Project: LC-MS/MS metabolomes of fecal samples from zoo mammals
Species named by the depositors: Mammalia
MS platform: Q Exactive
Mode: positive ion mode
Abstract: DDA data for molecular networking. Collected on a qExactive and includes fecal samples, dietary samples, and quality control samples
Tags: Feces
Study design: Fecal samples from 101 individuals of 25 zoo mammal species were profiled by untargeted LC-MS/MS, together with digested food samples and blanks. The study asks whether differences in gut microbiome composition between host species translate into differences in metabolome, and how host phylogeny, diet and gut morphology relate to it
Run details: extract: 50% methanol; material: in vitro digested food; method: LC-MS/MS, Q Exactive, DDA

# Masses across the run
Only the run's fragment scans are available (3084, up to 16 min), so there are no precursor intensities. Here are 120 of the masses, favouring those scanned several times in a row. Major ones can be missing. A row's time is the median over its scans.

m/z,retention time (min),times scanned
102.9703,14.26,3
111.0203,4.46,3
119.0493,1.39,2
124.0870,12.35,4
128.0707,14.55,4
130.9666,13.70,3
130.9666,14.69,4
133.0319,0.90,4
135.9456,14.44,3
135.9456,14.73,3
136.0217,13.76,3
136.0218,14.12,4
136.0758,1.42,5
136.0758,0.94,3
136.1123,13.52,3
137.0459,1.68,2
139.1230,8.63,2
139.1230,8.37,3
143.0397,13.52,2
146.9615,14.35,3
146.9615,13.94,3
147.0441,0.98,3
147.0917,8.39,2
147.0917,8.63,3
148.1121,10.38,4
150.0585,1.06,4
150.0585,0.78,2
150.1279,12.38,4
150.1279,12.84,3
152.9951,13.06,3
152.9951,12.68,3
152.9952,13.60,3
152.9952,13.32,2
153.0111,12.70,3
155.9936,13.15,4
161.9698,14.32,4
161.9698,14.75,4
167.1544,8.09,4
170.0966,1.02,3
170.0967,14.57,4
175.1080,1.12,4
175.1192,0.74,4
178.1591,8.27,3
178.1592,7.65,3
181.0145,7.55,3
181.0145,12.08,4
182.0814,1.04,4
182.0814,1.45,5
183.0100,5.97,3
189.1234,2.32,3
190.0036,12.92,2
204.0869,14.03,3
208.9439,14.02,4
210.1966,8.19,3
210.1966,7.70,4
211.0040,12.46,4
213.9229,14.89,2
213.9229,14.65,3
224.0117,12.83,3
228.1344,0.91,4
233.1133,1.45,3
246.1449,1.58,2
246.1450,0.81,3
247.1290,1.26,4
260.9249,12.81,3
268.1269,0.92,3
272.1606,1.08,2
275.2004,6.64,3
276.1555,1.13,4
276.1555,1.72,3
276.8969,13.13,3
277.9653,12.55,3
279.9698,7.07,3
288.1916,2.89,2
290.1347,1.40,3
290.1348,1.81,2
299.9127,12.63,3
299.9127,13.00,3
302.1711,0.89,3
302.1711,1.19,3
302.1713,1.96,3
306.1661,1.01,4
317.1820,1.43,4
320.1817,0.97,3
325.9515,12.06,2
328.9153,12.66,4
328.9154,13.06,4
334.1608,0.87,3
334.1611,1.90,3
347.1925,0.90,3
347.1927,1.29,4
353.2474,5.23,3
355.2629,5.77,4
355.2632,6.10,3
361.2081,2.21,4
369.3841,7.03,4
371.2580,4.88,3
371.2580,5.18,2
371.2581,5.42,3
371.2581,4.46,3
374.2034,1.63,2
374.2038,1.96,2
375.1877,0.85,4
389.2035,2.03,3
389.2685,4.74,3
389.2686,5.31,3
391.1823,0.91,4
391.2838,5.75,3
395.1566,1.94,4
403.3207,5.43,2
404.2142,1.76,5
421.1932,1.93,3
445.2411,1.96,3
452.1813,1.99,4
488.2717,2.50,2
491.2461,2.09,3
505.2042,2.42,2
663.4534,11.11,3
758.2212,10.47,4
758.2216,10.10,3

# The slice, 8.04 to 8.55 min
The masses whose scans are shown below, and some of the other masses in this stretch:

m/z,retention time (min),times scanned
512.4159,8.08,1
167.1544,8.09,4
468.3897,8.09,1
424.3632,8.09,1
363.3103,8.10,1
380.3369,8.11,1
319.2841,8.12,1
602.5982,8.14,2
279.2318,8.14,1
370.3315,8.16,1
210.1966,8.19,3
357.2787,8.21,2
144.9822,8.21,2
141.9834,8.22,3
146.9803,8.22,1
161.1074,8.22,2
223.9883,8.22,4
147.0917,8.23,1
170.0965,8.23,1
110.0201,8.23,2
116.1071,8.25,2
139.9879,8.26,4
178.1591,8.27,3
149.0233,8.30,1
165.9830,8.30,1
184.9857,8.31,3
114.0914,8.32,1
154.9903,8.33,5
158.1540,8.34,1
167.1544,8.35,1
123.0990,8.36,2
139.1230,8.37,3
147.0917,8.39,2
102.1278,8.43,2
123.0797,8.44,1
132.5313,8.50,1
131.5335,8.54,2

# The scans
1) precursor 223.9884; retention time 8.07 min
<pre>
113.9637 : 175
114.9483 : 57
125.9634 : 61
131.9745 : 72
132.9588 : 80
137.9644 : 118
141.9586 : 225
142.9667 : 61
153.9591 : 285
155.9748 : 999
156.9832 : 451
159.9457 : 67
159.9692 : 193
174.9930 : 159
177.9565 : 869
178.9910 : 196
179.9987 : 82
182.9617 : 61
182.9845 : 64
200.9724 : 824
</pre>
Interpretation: Likely inorganic or metal-containing ion.

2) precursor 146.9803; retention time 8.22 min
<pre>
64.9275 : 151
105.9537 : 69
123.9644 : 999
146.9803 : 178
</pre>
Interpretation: Likely magnesium adduct ion: MgC2H4N2O2Cl+.

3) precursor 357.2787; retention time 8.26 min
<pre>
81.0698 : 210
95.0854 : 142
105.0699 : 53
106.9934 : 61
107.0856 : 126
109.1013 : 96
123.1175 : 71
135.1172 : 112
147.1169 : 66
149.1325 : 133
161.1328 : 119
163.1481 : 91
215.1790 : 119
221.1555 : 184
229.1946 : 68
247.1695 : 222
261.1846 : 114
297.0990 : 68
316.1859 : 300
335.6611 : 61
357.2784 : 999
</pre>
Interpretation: Composition C24H37O2+; not identified further.
Assigned peaks: 357.2784 C24H37O2+ (precursor); 261.1846 C17H25O2+ (loss of C7H12); 247.1695 C16H23O2+ (loss of C8H14); 229.1946 C17H25+ (loss of C7H12O2); 215.1790 C16H23+ (loss of C8H14O2); 163.1481 C12H19+ (loss of C12H18O2); 161.1328 C12H17+ (loss of C12H20O2); 149.1325 C11H17+; 147.1169 C11H15+; 135.1172 C10H15+; 123.1175 C9H15+; 109.1013 C8H13+; 107.0856 C8H11+; 105.0699 C8H9+; 95.0854 C7H11+; 81.0698 C6H9+

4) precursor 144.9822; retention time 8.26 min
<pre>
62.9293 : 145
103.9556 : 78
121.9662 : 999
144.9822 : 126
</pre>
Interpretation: Likely inorganic or metal-containing ion.

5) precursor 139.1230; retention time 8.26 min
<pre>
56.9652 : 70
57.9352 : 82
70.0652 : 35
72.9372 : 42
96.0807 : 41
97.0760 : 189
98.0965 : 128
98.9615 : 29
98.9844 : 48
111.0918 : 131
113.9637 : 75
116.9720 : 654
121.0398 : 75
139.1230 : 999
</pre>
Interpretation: Composition C8H15N2+; not identified further.

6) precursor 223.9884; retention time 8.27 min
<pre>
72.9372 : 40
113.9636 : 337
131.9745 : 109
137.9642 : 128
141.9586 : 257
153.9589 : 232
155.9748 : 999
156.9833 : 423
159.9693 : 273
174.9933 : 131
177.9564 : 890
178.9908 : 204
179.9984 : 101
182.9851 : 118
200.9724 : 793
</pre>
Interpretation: Likely inorganic or metal-containing ion.

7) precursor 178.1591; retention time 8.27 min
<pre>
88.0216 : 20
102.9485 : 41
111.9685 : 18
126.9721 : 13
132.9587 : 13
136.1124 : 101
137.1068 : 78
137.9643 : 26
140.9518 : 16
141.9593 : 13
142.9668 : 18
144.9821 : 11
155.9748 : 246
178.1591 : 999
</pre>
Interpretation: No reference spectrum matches. Formula: undetermined. Precursor loses C3H6 to 136.1124. Low-mass fragments fit 136.1124 C9H14N+.

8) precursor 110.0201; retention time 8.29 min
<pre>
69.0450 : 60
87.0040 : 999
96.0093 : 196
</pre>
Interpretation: Likely inorganic or metal-containing ion. This scan alone may not settle the call.

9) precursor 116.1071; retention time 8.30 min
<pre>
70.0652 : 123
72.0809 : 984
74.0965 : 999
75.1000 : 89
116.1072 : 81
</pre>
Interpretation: Best ion formula, uncertain: C6H14NO+. The call may need more than this one scan.
Assigned peaks: 116.1072 C6H14NO+ (precursor); 74.0965 C4H12N+ (loss of C2H2O); 72.0809 C4H10N+ (loss of C2H4O); 70.0652 C4H8N+ (loss of C2H6O)

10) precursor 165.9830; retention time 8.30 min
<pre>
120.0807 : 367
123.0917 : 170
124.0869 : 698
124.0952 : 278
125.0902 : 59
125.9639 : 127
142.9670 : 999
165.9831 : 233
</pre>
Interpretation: Likely iron adduct ion: FeC5H6N2O+.

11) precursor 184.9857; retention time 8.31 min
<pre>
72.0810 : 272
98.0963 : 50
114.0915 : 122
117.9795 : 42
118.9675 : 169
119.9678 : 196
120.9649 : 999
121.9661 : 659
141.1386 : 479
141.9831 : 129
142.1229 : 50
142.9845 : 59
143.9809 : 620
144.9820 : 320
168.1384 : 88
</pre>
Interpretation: Likely inorganic or metal-containing ion.

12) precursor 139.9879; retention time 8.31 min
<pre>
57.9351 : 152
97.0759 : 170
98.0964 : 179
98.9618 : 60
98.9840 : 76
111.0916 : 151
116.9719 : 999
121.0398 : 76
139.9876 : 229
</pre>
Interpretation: Likely inorganic or metal-containing ion. This scan alone may not settle the call.

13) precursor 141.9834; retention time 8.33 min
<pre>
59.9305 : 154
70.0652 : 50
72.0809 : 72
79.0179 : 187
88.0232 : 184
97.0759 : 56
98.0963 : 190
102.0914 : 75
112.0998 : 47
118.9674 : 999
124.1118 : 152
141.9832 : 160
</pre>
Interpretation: Likely inorganic or metal-containing ion. This scan alone may not settle the call.

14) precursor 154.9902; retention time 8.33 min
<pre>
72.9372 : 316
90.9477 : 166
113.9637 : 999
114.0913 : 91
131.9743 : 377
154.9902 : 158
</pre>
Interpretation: Likely inorganic or metal-containing ion.

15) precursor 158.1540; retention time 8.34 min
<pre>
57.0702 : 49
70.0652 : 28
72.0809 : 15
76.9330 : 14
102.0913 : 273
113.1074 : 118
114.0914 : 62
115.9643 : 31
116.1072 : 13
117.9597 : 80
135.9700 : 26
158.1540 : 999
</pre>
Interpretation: Likely formula C9H19NO ([M+H]+, ion C9H20NO+). This scan alone may not settle the call.
Chance of each structure for C9H19NO [M+H]+: N,N-dibutylformamide, CCCCN(C=O)CCCC, p=0.40; N-tert-butyl-2,2-dimethylpropanamide, CC(C)(C)NC(=O)C(C)(C)C, p=0.07; none of these, p=0.53
Assigned peaks: 158.1540 C9H20NO+ (precursor); 116.1072 C6H14NO+ (loss of C3H6); 114.0914 C6H12NO+ (loss of C3H8); 102.0913 C5H12NO+ (loss of C4H8); 72.0809 C4H10N+ (loss of C5H10O); 70.0652 C4H8N+ (loss of C5H12O); 57.0702 C4H9+ (loss of C5H11NO)

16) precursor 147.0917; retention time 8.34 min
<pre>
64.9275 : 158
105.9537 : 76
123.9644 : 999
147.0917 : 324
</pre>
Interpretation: Likely inorganic or metal-containing ion.

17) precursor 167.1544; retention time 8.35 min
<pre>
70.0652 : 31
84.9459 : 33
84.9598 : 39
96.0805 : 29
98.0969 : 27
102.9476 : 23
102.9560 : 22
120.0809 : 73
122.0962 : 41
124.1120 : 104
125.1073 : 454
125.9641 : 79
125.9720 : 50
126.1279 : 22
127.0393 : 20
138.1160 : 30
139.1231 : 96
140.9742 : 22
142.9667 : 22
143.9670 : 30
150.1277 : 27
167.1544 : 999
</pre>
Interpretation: Composition C10H19N2+; not identified further.
Assigned peaks: 167.1544 C10H19N2+ (precursor); 150.1277 C10H16N+ (loss of NH3); 139.1231 C8H15N2+ (loss of C2H4); 126.1279 C8H16N+ (loss of C2H3N); 125.1073 C7H13N2+ (loss of C3H6); 124.1120 C8H14N+ (loss of C2H5N); 122.0962 C8H12N+ (loss of C2H7N); 98.0969 C6H12N+ (loss of C4H7N); 96.0805 C6H10N+ (loss of C4H9N); 70.0652 C4H8N+ (loss of C6H11N)

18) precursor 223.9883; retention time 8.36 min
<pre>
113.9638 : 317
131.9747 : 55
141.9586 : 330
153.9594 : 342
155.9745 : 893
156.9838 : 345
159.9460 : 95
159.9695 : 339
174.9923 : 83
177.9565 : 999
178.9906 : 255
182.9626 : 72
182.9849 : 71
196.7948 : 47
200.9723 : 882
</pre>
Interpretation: Likely inorganic or metal-containing ion.

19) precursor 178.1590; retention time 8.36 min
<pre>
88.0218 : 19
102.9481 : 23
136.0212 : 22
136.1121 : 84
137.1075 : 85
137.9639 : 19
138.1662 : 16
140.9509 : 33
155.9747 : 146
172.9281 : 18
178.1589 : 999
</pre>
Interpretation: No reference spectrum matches. Formula: undetermined. Precursor loses C3H6 to 136.1121. Low-mass fragments fit 136.1121 C9H14N+.

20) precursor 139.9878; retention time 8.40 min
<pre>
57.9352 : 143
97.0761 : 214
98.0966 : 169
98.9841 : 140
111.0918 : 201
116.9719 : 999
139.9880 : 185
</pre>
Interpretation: Likely inorganic or metal-containing ion. This scan alone may not settle the call.

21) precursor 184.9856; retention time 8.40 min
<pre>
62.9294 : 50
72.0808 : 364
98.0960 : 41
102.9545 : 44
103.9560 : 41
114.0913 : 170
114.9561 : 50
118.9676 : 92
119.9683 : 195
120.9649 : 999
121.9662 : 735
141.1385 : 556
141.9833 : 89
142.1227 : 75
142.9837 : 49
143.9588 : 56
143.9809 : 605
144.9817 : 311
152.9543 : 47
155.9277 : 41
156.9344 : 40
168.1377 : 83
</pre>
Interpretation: Likely inorganic or metal-containing ion.

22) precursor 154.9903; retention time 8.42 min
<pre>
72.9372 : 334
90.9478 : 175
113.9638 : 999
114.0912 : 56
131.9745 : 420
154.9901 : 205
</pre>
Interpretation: Likely inorganic or metal-containing ion.

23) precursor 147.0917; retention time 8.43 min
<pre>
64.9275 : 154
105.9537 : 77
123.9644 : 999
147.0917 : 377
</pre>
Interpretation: Likely inorganic or metal-containing ion.

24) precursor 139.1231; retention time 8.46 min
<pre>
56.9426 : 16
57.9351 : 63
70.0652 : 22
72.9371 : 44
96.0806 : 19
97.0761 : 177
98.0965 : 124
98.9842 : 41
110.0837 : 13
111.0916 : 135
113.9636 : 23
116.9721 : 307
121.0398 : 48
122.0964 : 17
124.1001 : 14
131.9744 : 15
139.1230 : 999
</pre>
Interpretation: Composition C8H15N2+; not identified further.

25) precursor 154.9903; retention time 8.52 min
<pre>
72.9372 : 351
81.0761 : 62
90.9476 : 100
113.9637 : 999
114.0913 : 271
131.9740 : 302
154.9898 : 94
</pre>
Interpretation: Likely inorganic or metal-containing ion.

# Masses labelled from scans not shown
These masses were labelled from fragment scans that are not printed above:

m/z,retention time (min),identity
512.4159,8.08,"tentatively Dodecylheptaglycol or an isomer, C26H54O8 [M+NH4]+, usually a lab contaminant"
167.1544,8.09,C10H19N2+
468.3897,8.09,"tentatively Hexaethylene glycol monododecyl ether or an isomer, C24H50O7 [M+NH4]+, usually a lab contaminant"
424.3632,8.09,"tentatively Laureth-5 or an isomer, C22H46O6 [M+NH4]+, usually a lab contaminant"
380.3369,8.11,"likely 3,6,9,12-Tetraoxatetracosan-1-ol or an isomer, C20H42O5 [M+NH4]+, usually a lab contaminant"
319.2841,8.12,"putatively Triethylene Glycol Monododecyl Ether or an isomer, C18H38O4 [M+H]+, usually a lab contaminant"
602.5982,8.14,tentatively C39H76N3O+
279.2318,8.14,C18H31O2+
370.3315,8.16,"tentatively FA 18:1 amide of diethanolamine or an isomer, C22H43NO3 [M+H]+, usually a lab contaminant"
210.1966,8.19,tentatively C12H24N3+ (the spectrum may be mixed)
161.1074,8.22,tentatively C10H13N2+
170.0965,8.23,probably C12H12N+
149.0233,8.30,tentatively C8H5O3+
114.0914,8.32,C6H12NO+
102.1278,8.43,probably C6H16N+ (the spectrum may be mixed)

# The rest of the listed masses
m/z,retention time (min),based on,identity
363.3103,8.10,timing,"probably [M+H]+ of the molecule that gives 380.3369 (likely 3,6,9,12-Tetraoxatetracosan-1-ol or an isomer), usually a lab contaminant"
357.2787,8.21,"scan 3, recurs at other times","C24H37O2+ (perhaps background, or a peak's tail)"
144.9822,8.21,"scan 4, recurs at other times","probably an inorganic or metal-containing ion (perhaps background, or a peak's tail)"
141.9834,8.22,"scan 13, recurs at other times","probably an inorganic or metal-containing ion (perhaps background, or a peak's tail)"
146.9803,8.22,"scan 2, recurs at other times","probably a magnesium adduct ion (perhaps background, or a peak's tail)"
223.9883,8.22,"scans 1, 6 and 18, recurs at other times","probably an inorganic or metal-containing ion (perhaps background, or a peak's tail)"
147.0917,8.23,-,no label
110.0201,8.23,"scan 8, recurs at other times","probably an inorganic or metal-containing ion (perhaps background, or a peak's tail)"
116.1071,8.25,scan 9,tentatively C6H14NO+
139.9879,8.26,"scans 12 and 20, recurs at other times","probably an inorganic or metal-containing ion (perhaps background, or a peak's tail)"
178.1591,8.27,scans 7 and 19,no label
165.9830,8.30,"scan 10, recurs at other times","probably an iron adduct ion (perhaps background, or a peak's tail)"
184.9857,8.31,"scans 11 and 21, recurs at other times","probably an inorganic or metal-containing ion (perhaps background, or a peak's tail)"
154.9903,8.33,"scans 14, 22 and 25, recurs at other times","probably an inorganic or metal-containing ion (perhaps background, or a peak's tail)"
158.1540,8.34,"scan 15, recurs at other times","probably C9H19NO [M+H]+ (perhaps background, or a peak's tail)"
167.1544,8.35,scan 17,C10H19N2+
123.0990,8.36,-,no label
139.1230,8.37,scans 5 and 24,probably C8H15N2+
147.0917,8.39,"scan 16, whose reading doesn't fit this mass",no label
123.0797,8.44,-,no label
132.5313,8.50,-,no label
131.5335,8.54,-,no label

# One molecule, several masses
- At 8.11 min, 2 masses probably come from one molecule, likely 3,6,9,12-Tetraoxatetracosan-1-ol or an isomer (C20H42O5), usually a lab contaminant: 380.3369 [M+NH4]+ and 363.3103 [M+H]+.